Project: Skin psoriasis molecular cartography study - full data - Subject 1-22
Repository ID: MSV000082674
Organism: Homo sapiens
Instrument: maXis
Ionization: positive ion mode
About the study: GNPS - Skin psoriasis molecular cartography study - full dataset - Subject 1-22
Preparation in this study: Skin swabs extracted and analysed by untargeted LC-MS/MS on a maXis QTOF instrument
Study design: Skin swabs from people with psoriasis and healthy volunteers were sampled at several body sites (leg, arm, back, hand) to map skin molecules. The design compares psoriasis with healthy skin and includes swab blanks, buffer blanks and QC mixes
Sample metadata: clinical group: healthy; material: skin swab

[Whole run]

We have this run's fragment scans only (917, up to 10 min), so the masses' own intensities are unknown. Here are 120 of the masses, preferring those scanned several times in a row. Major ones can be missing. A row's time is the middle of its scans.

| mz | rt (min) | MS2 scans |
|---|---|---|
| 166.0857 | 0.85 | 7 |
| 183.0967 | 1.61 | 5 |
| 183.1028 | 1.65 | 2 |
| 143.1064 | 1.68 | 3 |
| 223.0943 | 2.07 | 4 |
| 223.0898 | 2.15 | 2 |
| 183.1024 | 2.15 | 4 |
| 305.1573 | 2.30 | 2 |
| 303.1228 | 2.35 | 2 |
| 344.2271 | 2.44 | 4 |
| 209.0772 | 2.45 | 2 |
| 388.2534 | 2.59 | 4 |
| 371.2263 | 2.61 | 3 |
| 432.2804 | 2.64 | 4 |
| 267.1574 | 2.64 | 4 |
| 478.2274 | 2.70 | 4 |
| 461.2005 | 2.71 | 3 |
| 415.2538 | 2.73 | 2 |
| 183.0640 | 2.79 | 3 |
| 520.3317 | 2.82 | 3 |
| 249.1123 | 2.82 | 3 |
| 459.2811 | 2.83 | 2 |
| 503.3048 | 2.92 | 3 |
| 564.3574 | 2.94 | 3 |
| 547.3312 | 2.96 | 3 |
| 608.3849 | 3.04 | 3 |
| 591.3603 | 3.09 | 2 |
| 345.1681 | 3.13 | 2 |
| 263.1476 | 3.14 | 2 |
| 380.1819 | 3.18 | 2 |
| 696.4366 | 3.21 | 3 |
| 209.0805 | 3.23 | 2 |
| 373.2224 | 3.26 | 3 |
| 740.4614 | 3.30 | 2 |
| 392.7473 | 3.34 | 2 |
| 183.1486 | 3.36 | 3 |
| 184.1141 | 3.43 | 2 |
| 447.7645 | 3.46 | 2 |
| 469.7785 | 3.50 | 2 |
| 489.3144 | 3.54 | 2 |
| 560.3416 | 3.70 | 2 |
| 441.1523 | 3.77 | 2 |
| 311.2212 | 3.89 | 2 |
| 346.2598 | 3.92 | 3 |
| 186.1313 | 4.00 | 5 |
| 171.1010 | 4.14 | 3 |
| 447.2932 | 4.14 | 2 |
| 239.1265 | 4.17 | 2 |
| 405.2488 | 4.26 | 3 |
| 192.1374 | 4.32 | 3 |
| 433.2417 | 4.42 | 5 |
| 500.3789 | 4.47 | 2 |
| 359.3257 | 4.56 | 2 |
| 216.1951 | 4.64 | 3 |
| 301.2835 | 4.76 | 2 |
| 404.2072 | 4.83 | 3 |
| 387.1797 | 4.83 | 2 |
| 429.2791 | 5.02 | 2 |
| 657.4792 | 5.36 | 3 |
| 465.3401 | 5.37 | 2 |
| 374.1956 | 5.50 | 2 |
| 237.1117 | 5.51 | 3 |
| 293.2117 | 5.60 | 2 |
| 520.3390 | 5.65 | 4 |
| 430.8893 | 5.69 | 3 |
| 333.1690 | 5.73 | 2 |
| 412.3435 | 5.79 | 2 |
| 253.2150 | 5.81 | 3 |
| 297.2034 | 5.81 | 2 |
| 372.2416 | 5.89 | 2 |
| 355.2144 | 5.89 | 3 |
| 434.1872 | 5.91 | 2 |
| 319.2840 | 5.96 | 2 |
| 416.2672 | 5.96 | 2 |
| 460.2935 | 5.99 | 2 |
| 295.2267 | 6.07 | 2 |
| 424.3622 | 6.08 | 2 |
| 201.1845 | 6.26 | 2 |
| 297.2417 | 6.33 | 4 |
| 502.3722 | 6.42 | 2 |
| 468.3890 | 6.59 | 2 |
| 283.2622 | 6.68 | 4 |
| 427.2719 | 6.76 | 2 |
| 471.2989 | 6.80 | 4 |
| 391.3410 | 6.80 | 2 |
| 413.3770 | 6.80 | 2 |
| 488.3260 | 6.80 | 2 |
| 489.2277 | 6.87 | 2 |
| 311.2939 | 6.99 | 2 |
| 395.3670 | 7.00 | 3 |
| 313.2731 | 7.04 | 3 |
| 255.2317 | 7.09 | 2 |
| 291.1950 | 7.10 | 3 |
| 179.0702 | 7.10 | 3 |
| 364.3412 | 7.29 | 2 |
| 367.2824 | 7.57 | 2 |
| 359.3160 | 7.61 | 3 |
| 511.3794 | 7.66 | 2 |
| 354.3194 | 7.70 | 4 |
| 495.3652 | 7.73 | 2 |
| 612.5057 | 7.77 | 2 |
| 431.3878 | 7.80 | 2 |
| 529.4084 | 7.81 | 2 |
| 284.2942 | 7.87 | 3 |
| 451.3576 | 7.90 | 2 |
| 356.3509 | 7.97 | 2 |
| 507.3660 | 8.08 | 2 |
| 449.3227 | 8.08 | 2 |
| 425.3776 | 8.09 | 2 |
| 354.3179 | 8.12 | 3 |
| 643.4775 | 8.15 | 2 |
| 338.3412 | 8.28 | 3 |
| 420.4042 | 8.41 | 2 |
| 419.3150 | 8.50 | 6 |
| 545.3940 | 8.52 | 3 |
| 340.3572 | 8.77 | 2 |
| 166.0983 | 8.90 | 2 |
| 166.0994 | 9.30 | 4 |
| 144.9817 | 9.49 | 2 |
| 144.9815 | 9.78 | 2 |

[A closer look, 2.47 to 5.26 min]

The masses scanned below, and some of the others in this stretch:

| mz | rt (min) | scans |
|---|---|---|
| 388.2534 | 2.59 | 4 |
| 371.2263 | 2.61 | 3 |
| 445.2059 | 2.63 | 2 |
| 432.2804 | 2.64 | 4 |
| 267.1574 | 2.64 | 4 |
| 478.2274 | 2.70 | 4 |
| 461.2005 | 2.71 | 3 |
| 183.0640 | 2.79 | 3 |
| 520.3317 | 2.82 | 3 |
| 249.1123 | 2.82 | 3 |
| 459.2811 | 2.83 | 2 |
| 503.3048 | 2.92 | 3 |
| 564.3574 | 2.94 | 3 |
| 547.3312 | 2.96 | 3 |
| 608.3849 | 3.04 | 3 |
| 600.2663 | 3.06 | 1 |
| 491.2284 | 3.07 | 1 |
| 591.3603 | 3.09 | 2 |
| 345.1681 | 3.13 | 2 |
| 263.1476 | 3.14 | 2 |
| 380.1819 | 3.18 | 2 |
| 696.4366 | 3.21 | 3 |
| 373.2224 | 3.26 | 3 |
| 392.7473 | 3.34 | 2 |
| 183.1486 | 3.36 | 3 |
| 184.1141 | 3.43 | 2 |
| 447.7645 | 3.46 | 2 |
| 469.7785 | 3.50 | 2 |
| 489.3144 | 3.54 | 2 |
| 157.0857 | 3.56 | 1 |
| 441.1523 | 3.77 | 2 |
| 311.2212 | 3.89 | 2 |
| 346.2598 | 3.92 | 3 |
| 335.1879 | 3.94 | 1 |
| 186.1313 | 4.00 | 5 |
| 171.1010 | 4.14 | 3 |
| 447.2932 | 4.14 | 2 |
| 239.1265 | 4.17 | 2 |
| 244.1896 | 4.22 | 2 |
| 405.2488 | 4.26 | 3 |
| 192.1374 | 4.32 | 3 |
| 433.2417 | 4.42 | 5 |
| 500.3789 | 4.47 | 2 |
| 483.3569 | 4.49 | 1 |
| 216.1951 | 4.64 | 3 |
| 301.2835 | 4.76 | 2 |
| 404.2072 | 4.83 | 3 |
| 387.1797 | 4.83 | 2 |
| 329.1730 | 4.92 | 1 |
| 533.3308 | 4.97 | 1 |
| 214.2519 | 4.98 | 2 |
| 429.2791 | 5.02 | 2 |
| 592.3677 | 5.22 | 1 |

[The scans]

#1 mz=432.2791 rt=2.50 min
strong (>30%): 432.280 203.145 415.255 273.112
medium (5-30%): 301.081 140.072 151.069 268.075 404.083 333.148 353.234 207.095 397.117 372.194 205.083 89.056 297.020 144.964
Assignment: Best ion formula, uncertain: C18H42NO10+. A better scan would help confirm this.

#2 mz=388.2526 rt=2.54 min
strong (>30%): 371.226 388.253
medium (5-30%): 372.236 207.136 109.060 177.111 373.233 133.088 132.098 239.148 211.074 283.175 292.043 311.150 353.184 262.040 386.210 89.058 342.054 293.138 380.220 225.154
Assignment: Likely Octaethylene glycol, OCCOCCOCCOCCOCCOCCOCCOCCO (C16H34O9, [M+NH4]+). A better scan would help confirm this.
Ranked candidates for C16H34O9 [M+NH4]+:
Octaethylene glycol, OCCOCCOCCOCCOCCOCCOCCOCCO 0.82
none of these 0.18
Fragment ions:
388.253 precursor
371.226 C16H35O9+ (NH3 lost)
283.175 C12H27O7+ (*OCCOCCOCCOCCOCCOCCO)
239.148 C10H23O6+ (*OCCOCCOCCOCCOCCO)
177.111 C8H17O4+ (*CCOCCOCCOCCO)

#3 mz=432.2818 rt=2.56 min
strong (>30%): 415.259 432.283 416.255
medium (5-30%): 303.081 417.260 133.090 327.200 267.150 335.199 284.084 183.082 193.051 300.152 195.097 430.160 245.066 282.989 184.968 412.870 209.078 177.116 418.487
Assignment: Best ion formula, uncertain: C18H42NO10+. This spectrum alone may not be enough to confirm it.

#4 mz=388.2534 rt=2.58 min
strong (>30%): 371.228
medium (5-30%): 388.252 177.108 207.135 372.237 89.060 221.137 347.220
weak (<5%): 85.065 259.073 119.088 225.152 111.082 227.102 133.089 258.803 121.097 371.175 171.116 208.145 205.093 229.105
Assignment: Likely Octaethylene glycol, OCCOCCOCCOCCOCCOCCOCCOCCO (C16H34O9, [M+NH4]+). A better scan would help confirm this.
Ranked candidates for C16H34O9 [M+NH4]+:
Octaethylene glycol, OCCOCCOCCOCCOCCOCCOCCOCCO 0.85
none of these 0.15
Fragment ions:
388.252 precursor
371.228 C16H35O9+ (NH3 lost)
89.060 C4H9O2+ (*CCOCCO)
85.065 C5H9O+

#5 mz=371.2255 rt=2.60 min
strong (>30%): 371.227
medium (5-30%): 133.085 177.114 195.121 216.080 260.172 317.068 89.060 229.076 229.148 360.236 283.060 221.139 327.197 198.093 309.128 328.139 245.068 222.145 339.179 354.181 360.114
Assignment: Elutes with scan 2, and together they fit one molecule, C16H34O9, as [M+NH4]+ there and [M+H]+ here. So this ion is probably C16H35O9+.

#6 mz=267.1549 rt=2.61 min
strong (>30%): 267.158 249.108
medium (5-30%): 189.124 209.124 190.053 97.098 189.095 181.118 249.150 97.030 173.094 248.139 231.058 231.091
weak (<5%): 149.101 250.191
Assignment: Best ion formula, uncertain: C13H24NaO4+. A better scan would help confirm this.

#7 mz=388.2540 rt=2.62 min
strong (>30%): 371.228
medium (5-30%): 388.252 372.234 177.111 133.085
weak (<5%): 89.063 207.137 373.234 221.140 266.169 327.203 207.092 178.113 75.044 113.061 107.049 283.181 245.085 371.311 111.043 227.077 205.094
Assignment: Likely Octaethylene glycol, OCCOCCOCCOCCOCCOCCOCCOCCO (C16H34O9, [M+NH4]+). Likely class: Organooxygen compounds.
Ranked candidates for C16H34O9 [M+NH4]+:
Octaethylene glycol, OCCOCCOCCOCCOCCOCCOCCOCCO 0.88
none of these 0.12
Fragment ions:
388.252 precursor
371.228 C16H35O9+ (NH3 lost)
177.111 C8H17O4+ (*CCOCCOCCOCCO)
133.085 C6H13O3+ (*CCOCCOCCO)

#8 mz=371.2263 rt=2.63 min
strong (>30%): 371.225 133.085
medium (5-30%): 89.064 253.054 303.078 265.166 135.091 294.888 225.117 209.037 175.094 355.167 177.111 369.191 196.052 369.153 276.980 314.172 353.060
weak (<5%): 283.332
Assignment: Appears at about the same time as scan 2, and the two masses fit one molecule, C16H34O9, as [M+NH4]+ there and [M+H]+ here. That would make the ion C16H35O9+.

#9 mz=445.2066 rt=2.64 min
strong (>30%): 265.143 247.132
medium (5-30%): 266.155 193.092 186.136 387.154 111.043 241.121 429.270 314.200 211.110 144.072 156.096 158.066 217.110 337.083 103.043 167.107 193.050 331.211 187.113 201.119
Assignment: C21H33O10+; most likely C21H32O10 as [M+H]+. No structure assigned.
Ranked candidates for C21H32O10 [M+H]+:
dihydrophaseic acid 4-O-glucoside, CC(C=CC1(O)C2(C)COC1(C)CC(OC1OC(CO)C(O)C(O)C1O)C2)=CC(=O)O 0.31
none of these 0.69
Fragment ions:
331.211 C17H31O6+
265.143 C15H21O4+
247.132 C15H19O3+
241.121 C16H17O2+
193.050 C10H9O4+
167.107 C10H15O2+
111.043 C6H7O2+

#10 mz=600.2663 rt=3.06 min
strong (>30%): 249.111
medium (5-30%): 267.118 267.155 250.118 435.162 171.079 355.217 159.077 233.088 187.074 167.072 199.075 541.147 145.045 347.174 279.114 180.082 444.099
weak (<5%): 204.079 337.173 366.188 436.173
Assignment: [M+NH4]+ of C28H38O13; a weak lead is Lyoniresinol 9'-glucoside, COc1cc(C2c3c(cc(OC)c(O)c3OC)CC(CO)C2COC2OC(CO)C(O)C(O)C2O)cc(OC)c1O or something close to it.
Fragment ions:
435.162 C22H27O9+
267.118 C21H15+
250.118 C14H18O4+•
249.111 C14H17O4+
199.075 C13H11O2+
187.074 C12H11O2+
180.082 C13H10N+
171.079 C12H11O+

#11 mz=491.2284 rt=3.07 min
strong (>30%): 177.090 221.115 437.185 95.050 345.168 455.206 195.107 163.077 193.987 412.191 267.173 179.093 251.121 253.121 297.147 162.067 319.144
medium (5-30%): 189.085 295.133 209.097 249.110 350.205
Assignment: Neutral losses: 2 H2O to 455.206, C6H10O4 to 345.168. By mass alone: 95.050 C6H7O+.

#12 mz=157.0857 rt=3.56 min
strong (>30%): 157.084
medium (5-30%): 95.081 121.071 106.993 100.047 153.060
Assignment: Best ion formula, uncertain: C8H13O3+. A better scan would help confirm this.

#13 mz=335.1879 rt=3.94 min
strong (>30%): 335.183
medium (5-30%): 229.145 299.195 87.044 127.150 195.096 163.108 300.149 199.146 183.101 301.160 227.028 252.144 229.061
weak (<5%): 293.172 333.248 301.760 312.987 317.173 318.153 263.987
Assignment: Neutral losses: H2O + NH3 to 300.149. By mass alone: 87.044 C4H7O2+.

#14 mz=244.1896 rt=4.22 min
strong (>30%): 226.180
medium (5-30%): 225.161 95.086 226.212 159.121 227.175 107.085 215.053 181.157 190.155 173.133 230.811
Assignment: C13H26NO3+; most likely C13H25NO3 as [M+H]+. No structure assigned.
Ranked candidates for C13H25NO3 [M+H]+:
N-Undecanoylglycine, CCCCCCCCCCC(=O)NCC(=O)O 0.38
none of these 0.62
Fragment ions:
226.180 C13H24NO2+ (H2O lost)
173.133 C13H17+
107.085 C8H11+
95.086 C7H11+

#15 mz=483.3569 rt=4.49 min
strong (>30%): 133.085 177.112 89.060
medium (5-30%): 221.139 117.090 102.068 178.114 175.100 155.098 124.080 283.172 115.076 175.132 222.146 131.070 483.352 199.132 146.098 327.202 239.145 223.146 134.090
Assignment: By mass alone: 89.060 C4H9O2+. Often a marker: 89.060 (polyethylene glycol unit); isomers are possible.

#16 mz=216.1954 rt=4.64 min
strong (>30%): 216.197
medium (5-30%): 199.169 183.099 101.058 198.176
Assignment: The ion is C12H26NO2+.
Fragment ions:
216.197 precursor
199.169 C12H23O2+ (NH3 lost)
101.058 C5H9O2+

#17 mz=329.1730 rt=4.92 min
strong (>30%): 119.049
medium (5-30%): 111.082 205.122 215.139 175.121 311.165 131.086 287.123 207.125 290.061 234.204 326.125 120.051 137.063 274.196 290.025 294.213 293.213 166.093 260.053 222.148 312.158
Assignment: Best ion formula, uncertain: C20H25O4+.

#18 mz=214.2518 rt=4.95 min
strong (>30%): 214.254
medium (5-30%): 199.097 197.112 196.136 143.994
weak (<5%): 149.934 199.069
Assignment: Best ion formula, uncertain: C14H32N+.

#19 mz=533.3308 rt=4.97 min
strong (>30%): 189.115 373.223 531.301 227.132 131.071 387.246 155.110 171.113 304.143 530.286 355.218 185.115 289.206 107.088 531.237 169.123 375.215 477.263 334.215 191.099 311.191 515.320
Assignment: Best ion formula, uncertain: C27H49O10+. A better scan would help confirm this. Some main peaks are unassigned, so the spectrum may be mixed.

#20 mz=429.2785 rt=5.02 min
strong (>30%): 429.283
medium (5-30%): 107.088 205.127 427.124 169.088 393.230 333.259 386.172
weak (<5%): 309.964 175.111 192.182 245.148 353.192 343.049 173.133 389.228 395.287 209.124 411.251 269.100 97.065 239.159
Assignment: By mass alone: 173.133 C13H17+.

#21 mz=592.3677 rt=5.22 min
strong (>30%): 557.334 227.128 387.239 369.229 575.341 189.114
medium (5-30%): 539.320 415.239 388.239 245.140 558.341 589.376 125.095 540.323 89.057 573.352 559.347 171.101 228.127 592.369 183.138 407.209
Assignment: The ion is C29H54NO11+.
Fragment ions:
592.369 precursor
575.341 C29H51O11+ (NH3 lost)
573.352 C29H51NO10+•
558.341 C29H50O10+•
557.334 C29H49O10+ (H2O + NH3 lost)
539.320 C29H47O9+ (2 H2O + NH3 lost)
387.239 C20H35O7+
369.229 C20H33O6+
245.140 C12H21O5+
227.128 C12H19O4+
189.114 C12H15NO+•
183.138 C11H19O2+
171.101 C9H15O3+

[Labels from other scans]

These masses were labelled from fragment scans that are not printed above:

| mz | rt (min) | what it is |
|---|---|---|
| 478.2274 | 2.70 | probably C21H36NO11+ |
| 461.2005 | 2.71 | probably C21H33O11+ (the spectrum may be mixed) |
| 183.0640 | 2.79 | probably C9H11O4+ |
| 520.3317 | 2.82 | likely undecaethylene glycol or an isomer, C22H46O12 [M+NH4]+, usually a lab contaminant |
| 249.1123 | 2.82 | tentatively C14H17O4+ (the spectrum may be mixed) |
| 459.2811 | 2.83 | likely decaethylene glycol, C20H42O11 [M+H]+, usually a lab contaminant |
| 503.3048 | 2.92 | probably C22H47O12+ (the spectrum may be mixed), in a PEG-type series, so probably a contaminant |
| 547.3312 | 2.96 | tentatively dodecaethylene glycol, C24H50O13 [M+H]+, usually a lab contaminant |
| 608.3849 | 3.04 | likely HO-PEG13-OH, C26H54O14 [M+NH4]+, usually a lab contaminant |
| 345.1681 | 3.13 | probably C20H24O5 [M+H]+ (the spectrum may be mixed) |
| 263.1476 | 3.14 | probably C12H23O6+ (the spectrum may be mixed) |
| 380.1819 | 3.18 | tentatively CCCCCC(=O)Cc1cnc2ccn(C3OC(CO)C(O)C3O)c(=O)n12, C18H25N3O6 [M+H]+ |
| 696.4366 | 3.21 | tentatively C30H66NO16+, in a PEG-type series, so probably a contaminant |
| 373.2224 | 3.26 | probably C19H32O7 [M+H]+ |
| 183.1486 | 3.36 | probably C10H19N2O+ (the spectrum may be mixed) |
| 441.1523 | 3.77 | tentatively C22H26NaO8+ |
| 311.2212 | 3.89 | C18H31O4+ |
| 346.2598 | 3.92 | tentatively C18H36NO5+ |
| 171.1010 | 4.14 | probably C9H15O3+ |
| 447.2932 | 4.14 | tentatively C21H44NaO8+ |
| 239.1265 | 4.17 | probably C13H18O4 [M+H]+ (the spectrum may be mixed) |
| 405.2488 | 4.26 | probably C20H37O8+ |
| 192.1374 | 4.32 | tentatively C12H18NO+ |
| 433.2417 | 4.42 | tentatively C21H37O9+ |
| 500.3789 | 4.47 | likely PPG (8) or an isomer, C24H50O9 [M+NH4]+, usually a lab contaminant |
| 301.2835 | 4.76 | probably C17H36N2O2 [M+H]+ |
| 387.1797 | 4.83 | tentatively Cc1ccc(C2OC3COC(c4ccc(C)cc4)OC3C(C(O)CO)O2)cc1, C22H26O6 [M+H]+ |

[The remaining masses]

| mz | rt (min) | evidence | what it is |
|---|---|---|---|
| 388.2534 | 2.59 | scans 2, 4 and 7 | likely Octaethylene glycol, C16H34O9 [M+NH4]+, usually a lab contaminant |
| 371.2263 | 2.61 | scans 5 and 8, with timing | probably [M+H]+ of the molecule that gives 388.2534 (likely Octaethylene glycol), usually a lab contaminant |
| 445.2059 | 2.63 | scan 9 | probably C21H32O10 [M+H]+ |
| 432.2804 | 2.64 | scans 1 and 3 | tentatively C18H42NO10+, in a PEG-type series, so probably a contaminant |
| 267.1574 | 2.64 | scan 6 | tentatively C13H24NaO4+ |
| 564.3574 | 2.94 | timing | probably [M+NH4]+ of the molecule that gives 547.3312 (tentatively dodecaethylene glycol), usually a lab contaminant |
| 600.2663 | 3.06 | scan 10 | tentatively Lyoniresinol 9'-glucoside or an isomer, C28H38O13 [M+NH4]+ |
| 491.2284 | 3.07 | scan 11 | unassigned |
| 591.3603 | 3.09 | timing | probably [M+H]+ of the molecule that gives 608.3849 (likely HO-PEG13-OH), usually a lab contaminant |
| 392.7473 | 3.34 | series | likely a PEG-type polymer or detergent, in a series 44.026 Da apart in neutral mass |
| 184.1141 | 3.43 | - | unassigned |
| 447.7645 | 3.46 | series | likely a PEG-type polymer or detergent, in a series 44.026 Da apart in neutral mass |
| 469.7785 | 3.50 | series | likely a PEG-type polymer or detergent, in a series 44.026 Da apart in neutral mass |
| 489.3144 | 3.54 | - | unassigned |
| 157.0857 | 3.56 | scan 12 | tentatively C8H13O3+ |
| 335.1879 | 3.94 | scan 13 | unassigned |
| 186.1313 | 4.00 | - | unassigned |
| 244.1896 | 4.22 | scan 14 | probably C13H25NO3 [M+H]+ |
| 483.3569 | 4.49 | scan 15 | unassigned |
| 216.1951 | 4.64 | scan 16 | C12H26NO2+ |
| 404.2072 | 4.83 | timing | probably [M+NH4]+ of the molecule that gives 387.1797 (C22H26O6) |
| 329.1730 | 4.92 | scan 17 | tentatively C20H25O4+ |
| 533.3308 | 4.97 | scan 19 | tentatively C27H49O10+ (the spectrum may be mixed) |
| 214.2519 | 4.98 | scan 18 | tentatively C14H32N+ |
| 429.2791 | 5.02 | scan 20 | unassigned |
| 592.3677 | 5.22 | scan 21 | C29H54NO11+ |

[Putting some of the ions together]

- At 2.59 min, 2 masses probably come from one molecule, likely Octaethylene glycol (C16H34O9), usually a lab contaminant: 388.2534 [M+NH4]+ and 371.2263 [M+H]+.
- At 2.96 min, 2 masses probably come from one molecule, tentatively dodecaethylene glycol (C24H50O13), usually a lab contaminant: 547.3312 [M+H]+ and 564.3574 [M+NH4]+.
- At 3.04 min, 2 masses probably come from one molecule, likely HO-PEG13-OH (C26H54O14), usually a lab contaminant: 608.3849 [M+NH4]+ and 591.3603 [M+H]+.
- At 4.83 min, 2 masses probably come from one molecule, tentatively Cc1ccc(C2OC3COC(c4ccc(C)cc4)OC3C(C(O)CO)O2)cc1 (C22H26O6): 387.1797 [M+H]+ and 404.2072 [M+NH4]+.